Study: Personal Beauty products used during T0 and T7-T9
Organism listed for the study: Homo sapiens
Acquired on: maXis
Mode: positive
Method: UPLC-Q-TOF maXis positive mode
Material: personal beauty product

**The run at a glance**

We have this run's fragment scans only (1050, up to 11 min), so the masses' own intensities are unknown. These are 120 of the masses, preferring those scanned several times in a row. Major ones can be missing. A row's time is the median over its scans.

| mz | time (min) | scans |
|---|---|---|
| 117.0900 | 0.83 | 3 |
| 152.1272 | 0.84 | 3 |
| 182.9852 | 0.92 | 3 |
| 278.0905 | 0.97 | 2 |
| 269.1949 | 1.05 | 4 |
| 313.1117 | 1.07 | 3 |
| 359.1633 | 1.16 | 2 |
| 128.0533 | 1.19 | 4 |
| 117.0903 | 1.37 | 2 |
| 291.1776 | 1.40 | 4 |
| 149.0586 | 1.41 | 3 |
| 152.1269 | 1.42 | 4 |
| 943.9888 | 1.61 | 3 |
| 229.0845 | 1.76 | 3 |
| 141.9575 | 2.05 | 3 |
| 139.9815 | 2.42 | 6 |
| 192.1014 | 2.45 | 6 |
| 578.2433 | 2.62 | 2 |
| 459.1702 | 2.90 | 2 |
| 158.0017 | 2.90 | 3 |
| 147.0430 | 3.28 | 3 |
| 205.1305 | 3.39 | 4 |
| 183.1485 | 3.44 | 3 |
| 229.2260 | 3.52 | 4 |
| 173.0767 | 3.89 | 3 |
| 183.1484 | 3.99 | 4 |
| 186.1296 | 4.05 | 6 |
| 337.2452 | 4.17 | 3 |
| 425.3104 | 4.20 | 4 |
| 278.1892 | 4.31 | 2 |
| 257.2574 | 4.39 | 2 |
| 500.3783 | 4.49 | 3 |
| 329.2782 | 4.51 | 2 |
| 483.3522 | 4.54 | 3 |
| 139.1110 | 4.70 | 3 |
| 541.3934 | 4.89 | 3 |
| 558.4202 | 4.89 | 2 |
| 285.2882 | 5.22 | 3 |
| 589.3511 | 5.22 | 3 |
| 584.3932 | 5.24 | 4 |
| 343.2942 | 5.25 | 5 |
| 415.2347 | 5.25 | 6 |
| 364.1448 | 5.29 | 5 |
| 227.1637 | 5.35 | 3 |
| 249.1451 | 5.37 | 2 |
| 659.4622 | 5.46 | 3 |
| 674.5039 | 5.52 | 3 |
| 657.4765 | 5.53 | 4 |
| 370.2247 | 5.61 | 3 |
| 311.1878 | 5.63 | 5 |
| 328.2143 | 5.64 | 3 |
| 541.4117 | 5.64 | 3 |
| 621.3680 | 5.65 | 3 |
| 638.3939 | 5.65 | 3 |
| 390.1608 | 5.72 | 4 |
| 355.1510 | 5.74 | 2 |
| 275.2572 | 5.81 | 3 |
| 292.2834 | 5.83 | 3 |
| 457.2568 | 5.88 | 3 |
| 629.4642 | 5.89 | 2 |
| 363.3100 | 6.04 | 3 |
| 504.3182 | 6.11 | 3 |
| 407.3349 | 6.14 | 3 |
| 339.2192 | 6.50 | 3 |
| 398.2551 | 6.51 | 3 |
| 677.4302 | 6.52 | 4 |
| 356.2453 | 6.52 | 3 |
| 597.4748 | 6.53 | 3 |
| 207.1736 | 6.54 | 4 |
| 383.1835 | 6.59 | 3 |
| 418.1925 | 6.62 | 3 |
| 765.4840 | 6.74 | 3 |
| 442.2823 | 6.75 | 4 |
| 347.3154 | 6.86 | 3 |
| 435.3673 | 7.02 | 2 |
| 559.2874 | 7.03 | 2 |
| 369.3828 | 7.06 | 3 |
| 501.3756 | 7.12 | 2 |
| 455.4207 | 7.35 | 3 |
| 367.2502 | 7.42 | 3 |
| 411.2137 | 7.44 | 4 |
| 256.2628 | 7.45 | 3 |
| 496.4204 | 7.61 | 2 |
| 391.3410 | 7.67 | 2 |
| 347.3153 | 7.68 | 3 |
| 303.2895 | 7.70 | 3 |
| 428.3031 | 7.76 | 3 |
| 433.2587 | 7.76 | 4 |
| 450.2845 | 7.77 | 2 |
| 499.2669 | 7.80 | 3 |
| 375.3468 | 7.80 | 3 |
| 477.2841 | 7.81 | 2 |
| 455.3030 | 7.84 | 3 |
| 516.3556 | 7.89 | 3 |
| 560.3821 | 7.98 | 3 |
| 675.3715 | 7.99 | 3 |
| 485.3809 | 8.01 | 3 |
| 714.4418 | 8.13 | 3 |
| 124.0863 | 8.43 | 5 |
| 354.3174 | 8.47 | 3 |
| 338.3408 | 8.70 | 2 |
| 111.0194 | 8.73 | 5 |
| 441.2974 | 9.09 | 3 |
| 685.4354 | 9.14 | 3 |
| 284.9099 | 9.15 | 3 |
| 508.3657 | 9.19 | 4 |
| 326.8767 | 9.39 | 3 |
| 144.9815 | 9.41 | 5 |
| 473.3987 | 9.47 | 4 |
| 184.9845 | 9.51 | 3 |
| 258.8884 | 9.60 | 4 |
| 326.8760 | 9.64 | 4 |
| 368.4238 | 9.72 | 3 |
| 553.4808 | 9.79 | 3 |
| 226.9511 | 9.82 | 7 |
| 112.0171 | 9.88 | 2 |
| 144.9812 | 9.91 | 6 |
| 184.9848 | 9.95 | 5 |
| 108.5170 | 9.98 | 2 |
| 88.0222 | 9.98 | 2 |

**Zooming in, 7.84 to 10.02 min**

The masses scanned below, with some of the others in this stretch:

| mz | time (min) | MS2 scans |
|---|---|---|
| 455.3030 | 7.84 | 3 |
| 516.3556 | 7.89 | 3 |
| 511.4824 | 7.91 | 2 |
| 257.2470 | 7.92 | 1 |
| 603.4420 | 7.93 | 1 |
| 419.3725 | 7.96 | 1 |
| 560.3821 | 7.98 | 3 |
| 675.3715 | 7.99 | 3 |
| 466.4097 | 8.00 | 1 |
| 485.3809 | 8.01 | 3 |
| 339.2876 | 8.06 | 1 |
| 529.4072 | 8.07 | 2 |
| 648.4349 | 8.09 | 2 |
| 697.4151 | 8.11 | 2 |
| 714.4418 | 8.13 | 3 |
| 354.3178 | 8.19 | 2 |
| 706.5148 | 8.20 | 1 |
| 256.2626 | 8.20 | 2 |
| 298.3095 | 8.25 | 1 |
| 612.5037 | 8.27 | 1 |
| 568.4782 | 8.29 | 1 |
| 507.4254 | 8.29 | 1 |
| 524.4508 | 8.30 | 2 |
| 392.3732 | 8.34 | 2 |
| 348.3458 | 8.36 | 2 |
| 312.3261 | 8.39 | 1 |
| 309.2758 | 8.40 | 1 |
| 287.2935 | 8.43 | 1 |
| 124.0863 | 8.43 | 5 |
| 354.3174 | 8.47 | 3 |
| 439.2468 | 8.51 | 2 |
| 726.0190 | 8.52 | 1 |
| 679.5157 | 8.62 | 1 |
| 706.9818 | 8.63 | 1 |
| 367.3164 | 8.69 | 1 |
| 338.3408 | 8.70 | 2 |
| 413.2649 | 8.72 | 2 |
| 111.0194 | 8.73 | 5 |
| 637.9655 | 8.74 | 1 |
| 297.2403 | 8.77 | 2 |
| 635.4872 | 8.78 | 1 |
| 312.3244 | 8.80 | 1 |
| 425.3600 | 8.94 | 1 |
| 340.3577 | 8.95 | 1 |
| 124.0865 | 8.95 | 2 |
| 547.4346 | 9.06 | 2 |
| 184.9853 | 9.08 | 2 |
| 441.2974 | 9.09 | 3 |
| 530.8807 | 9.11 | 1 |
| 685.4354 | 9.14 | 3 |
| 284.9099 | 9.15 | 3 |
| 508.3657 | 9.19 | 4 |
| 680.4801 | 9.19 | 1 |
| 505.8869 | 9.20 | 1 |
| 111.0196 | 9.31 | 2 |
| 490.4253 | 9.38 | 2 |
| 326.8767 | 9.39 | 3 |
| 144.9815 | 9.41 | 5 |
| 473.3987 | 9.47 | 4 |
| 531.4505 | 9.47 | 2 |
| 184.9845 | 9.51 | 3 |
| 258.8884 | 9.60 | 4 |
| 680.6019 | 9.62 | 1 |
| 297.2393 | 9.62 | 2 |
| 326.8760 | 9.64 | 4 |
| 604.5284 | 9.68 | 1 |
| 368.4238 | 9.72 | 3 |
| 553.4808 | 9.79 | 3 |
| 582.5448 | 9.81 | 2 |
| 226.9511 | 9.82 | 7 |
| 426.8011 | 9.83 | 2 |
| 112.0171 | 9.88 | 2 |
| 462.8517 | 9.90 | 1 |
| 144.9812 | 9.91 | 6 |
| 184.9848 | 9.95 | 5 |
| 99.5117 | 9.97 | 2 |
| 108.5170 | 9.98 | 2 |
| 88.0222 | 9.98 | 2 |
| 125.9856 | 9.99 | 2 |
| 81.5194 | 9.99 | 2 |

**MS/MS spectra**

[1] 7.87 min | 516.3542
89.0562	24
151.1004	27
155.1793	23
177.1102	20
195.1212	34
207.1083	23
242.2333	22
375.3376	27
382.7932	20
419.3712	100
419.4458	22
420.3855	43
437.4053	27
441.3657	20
Tentative composition C24H54NO8S+. A better scan would help confirm this.

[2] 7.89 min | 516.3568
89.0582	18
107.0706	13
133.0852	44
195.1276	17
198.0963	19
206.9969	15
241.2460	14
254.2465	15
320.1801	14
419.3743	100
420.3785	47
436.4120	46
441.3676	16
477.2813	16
Tentative composition C24H54NO8S+. A better scan would help confirm this.

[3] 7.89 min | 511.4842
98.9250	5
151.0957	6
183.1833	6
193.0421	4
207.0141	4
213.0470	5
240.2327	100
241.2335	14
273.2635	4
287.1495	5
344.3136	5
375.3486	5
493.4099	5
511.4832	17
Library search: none. Tentative formulas, best first: C31H63N2O3+, score 0.14.

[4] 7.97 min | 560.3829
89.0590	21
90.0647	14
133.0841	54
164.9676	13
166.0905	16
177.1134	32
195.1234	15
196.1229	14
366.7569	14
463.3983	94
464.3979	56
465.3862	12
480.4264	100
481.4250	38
Tentative composition C29H54NO9+. This spectrum alone may not be enough to confirm it. Some main peaks are unassigned, so the spectrum may be mixed.

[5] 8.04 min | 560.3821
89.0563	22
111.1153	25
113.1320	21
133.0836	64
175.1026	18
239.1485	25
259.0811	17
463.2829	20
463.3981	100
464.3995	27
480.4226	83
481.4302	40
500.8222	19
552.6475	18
Tentative composition C29H54NO9+. This spectrum alone may not be enough to confirm it. Some main peaks are unassigned, so the spectrum may be mixed.

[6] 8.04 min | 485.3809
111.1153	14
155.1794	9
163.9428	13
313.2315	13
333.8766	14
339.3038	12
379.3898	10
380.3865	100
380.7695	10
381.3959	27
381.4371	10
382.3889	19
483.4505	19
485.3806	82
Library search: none. Formula: undetermined. Low-mass fragments fit 155.1794 C11H23+, 111.1153 C8H15+.

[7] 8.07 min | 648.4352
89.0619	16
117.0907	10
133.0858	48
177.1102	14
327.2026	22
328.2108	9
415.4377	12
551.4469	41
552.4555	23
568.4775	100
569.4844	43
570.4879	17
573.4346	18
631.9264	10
Tentative composition C33H62NO11+. This spectrum alone may not be enough to confirm it. Some main peaks are unassigned, so the spectrum may be mixed.

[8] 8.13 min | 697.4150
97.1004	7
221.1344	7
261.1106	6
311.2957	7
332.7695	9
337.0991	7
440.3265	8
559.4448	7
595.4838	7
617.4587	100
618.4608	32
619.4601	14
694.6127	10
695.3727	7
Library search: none. Formula: undetermined. Precursor loses SO3 to 617.4587. Low-mass fragments fit 97.1004 C7H13+.

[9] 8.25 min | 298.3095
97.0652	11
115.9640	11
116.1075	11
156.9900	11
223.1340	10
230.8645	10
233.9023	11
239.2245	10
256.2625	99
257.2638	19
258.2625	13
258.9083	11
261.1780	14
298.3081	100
Likely formula C19H39NO ([M+H]+, ion C19H40NO+). (p = 0.78).
Ranked candidates for C19H39NO [M+H]+: Hexadecanoic acid propylamide, CCCCCCCCCCCCCCCC(=O)NCCC 0.37 | not listed 0.63
Peak assignments: m/z 97.0652 C6H9O+ | m/z 116.1075 C6H14NO+ | m/z 256.2625 C16H34NO+ loss of C3H6 | m/z 298.3081 precursor

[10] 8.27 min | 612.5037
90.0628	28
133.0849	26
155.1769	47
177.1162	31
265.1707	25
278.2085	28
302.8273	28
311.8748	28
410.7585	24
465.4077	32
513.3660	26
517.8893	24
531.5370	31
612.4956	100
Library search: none. Formula: undetermined.

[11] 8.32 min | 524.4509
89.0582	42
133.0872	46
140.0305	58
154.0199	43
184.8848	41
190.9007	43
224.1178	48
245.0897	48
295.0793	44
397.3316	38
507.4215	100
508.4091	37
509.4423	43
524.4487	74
Composition C28H62NO7+; not identified further. A better scan would help confirm this. Some main peaks are unassigned, so the spectrum may be mixed.

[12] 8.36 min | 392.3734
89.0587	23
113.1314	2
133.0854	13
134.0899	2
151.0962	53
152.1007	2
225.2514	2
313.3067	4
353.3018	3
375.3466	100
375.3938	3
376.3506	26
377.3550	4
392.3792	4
Likely formula C22H46O4 ([M+NH4]+, ion C22H50NO4+). (p = 0.89).
Ranked candidates for C22H46O4 [M+NH4]+: 2-[2-(2-hexadecoxyethoxy)ethoxy]ethanol, CCCCCCCCCCCCCCCCOCCOCCOCCO 0.46 | not listed 0.54
Peak assignments: m/z 151.0962 C6H15O4+ | m/z 375.3466 C22H47O4+ loss of NH3

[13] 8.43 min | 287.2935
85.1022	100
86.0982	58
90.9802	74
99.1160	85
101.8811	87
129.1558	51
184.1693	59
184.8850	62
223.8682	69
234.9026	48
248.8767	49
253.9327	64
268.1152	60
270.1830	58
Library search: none. Formula: undetermined. Low-mass fragments fit 99.1160 C7H15+, 85.1022 C6H13+.

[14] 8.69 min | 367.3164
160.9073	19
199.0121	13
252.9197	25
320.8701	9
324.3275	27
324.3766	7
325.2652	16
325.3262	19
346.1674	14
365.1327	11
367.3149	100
Tentative composition C21H44NaO3+. Another ion of the same compound would help confirm this.

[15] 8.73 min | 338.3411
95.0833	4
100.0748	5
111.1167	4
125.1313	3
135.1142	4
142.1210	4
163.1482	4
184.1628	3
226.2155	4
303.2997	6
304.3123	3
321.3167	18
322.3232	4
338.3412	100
Likely the lipid FA 22:1 amide (C22H43NO, [M+H]+).

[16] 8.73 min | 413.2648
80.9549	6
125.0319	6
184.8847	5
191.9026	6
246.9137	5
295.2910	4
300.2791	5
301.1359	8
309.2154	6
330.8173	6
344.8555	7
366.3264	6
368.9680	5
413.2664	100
Composition C24H38NaO4+; not identified further. A better scan would help confirm this.

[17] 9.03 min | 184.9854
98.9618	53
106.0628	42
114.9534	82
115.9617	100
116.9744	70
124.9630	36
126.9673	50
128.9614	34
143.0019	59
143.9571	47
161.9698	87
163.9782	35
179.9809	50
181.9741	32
Reads as inorganic or metal-containing ion. A better scan would help confirm this. (p = 0.78)

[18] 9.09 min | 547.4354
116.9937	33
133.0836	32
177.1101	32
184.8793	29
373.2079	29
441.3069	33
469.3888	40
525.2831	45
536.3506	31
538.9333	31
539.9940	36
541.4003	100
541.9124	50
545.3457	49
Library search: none. Formula: undetermined. Precursor loses C6H6 to 469.3888.

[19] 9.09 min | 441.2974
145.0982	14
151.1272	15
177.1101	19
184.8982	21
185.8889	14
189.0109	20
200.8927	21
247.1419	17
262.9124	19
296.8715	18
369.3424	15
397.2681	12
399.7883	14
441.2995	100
Composition C26H42NaO4+; not identified further. Another ion of the same compound would help confirm this. Some main peaks are unassigned, so the spectrum may be mixed.

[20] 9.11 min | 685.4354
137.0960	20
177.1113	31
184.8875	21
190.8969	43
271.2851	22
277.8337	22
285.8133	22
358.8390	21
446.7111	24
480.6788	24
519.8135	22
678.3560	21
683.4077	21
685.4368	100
Tentative composition C42H63NaO4P+. Another ion of the same compound would help confirm this. Some main peaks are unassigned, so the spectrum may be mixed.

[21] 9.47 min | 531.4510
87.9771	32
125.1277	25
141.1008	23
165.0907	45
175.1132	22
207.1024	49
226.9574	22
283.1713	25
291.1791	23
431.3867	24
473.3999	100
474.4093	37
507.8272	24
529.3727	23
Tentative composition C33H59N2O3+. Another ion of the same compound would help confirm this. (p = 0.66).
Peak assignments: m/z 141.1008 C7H13N2O+ | m/z 165.0907 C10H13O2+ | m/z 207.1024 C12H15O3+ | m/z 283.1713 C19H23O2+ | m/z 431.3867 C29H51O2+ | m/z 473.3999 C31H53O3+ loss of C2H6N2

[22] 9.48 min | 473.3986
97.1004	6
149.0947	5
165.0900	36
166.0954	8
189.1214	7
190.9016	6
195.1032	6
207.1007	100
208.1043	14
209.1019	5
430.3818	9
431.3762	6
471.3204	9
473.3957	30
[M+H]+ of C31H52O3; a weak lead is alpha-TOCHOPHERYL ACETATE, CC(=O)Oc1c(C)c(C)c2c(c1C)CCC(C)(CCCC(C)CCCC(C)CCCC(C)C)O2 or something close to it. A better scan would help confirm this. (p = 0.58).
Peak assignments: m/z 97.1004 C7H13+ | m/z 149.0947 C10H13O+ | m/z 165.0900 C10H13O2+ | m/z 207.1007 C12H15O3+ | m/z 473.3957 precursor

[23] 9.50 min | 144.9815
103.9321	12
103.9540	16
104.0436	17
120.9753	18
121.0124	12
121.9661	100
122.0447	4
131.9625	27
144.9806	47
Reads as inorganic or metal-containing ion. (p = 0.80)

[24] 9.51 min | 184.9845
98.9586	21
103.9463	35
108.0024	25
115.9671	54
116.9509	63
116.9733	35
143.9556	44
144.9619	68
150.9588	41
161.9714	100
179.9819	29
Reads as inorganic or metal-containing ion. A better scan would help confirm this. (p = 0.77)

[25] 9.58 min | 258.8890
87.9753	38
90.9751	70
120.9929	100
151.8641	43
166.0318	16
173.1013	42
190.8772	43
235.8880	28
Reads as inorganic or metal-containing ion. A better scan would help confirm this. (p = 0.76)

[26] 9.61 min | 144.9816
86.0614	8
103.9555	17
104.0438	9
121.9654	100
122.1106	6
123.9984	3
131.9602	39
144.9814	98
Reads as inorganic or metal-containing ion. (p = 0.80)

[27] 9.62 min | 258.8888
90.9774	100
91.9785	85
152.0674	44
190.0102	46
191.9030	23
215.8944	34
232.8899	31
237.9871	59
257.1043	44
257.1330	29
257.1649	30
Reads as inorganic or metal-containing ion. A better scan would help confirm this. (p = 0.76)

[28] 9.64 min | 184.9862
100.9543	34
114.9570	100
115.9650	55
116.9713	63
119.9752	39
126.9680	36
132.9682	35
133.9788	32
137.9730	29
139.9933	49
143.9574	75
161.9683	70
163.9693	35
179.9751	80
Reads as inorganic or metal-containing ion. A better scan would help confirm this. (p = 0.77)

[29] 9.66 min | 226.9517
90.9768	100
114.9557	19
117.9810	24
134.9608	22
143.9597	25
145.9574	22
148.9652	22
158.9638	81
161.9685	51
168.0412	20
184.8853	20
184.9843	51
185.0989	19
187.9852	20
Reads as salt cluster ion. (p = 0.80)

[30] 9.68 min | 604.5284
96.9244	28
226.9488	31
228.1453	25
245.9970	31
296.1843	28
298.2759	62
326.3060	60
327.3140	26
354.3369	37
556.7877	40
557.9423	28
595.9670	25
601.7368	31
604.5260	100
Tentative composition C36H71NNaO4+. Another ion of the same compound would help confirm this. Some main peaks are unassigned, so the spectrum may be mixed.

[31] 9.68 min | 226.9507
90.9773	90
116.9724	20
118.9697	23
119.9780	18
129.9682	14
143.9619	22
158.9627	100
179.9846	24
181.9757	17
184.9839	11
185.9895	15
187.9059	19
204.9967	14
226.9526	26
Reads as salt cluster ion. A better scan would help confirm this. (p = 0.78)

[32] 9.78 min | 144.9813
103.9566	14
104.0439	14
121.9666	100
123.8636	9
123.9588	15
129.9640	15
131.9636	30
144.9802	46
Reads as inorganic or metal-containing ion. (p = 0.80)

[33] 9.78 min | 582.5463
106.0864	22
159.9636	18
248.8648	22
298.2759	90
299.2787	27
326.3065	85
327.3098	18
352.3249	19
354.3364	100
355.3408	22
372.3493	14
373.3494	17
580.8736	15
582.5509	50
Tentative composition C36H72NO4+.

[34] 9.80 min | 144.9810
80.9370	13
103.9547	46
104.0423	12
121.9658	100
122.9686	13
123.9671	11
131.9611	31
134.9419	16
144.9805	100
Reads as inorganic or metal-containing ion. (p = 0.80)

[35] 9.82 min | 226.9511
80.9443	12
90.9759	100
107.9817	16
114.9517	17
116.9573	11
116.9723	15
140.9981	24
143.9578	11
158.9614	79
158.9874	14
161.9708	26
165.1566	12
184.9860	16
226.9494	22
Reads as salt cluster ion. A better scan would help confirm this. (p = 0.78)

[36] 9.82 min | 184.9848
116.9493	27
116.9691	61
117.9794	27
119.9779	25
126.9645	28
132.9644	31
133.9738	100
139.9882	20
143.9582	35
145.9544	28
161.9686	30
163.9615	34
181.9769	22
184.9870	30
Reads as inorganic or metal-containing ion. A better scan would help confirm this. (p = 0.78)

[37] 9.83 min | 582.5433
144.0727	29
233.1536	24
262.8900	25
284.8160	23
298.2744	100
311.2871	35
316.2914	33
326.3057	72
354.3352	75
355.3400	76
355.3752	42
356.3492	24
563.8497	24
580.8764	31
Tentative composition C36H72NO4+. A better scan would help confirm this.

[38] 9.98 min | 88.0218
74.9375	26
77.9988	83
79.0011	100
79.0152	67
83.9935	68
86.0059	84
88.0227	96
Composition C3H6NS+; not identified further. A better scan would help confirm this.

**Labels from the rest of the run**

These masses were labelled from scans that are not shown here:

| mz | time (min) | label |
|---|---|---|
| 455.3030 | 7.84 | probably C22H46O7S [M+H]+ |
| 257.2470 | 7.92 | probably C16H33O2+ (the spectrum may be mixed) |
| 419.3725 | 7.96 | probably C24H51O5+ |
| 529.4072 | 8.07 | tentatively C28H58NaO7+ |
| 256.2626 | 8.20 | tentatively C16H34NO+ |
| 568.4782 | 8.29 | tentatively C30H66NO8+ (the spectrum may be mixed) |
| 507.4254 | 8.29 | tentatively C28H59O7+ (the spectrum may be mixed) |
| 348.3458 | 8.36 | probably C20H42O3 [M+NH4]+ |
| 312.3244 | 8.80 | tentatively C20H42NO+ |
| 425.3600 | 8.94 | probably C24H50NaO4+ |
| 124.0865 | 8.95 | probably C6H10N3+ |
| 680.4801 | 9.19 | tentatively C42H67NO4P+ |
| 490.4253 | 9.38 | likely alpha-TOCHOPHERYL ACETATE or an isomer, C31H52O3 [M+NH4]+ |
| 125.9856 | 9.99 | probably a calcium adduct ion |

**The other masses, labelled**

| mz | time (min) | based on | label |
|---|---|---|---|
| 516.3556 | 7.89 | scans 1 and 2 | tentatively C24H54NO8S+, in a PEG-type series, so probably a contaminant |
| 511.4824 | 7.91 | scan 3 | unknown |
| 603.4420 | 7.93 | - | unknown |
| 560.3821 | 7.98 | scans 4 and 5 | tentatively C29H54NO9+ (the spectrum may be mixed), in a PEG-type series, so probably a contaminant |
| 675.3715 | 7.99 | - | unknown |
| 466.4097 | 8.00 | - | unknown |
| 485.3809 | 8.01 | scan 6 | unknown |
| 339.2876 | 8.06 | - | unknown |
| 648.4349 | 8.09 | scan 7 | tentatively C33H62NO11+ (the spectrum may be mixed), in a PEG-type series, so probably a contaminant |
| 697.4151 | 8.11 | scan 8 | unknown |
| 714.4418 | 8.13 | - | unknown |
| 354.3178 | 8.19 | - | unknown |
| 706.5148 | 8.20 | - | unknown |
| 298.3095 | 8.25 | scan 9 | probably C19H39NO [M+H]+ |
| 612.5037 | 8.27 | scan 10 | unknown |
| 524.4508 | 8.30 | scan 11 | probably C28H62NO7+ (the spectrum may be mixed) |
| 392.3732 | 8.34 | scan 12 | probably C22H46O4 [M+NH4]+ |
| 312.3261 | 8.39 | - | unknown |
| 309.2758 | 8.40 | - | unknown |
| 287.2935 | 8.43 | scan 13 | unknown |
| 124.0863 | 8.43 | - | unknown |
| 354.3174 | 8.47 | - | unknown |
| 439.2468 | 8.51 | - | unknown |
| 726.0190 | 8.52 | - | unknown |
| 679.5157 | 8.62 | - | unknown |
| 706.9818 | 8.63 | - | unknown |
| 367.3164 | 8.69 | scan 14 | tentatively C21H44NaO3+ |
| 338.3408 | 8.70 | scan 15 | likely FA 22:1 amide, C22H43NO [M+H]+, usually a lab contaminant |
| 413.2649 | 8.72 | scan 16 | probably C24H38NaO4+ |
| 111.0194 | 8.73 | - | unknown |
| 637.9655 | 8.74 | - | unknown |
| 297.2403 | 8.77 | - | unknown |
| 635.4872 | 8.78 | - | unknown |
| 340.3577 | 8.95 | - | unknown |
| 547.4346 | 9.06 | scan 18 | unknown |
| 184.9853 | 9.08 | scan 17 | probably an inorganic or metal-containing ion |
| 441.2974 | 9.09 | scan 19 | probably C26H42NaO4+ (the spectrum may be mixed) |
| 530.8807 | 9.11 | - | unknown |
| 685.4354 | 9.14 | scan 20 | tentatively C42H63NaO4P+ (the spectrum may be mixed) |
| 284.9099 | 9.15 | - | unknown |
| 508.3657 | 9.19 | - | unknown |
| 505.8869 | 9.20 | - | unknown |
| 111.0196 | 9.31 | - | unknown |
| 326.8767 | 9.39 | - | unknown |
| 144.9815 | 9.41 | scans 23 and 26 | probably an inorganic or metal-containing ion |
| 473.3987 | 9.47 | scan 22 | tentatively alpha-TOCHOPHERYL ACETATE or an isomer, C31H52O3 [M+H]+ |
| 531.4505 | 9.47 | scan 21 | tentatively C33H59N2O3+ |
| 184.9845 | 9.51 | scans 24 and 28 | probably an inorganic or metal-containing ion |
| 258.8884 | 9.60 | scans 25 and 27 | probably an inorganic or metal-containing ion |
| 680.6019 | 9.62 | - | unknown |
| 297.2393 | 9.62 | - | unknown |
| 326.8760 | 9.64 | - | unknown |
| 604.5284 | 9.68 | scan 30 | tentatively C36H71NNaO4+ (the spectrum may be mixed) |
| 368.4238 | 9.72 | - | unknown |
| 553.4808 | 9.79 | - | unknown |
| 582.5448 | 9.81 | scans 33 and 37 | tentatively C36H72NO4+ |
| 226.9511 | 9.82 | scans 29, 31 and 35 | probably a salt cluster ion |
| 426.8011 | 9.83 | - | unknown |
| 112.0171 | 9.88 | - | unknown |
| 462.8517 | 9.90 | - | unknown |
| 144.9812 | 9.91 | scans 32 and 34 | probably an inorganic or metal-containing ion |
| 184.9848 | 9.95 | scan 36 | probably an inorganic or metal-containing ion |
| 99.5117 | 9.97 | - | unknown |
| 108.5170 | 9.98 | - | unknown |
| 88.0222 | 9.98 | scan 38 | probably C3H6NS+ |
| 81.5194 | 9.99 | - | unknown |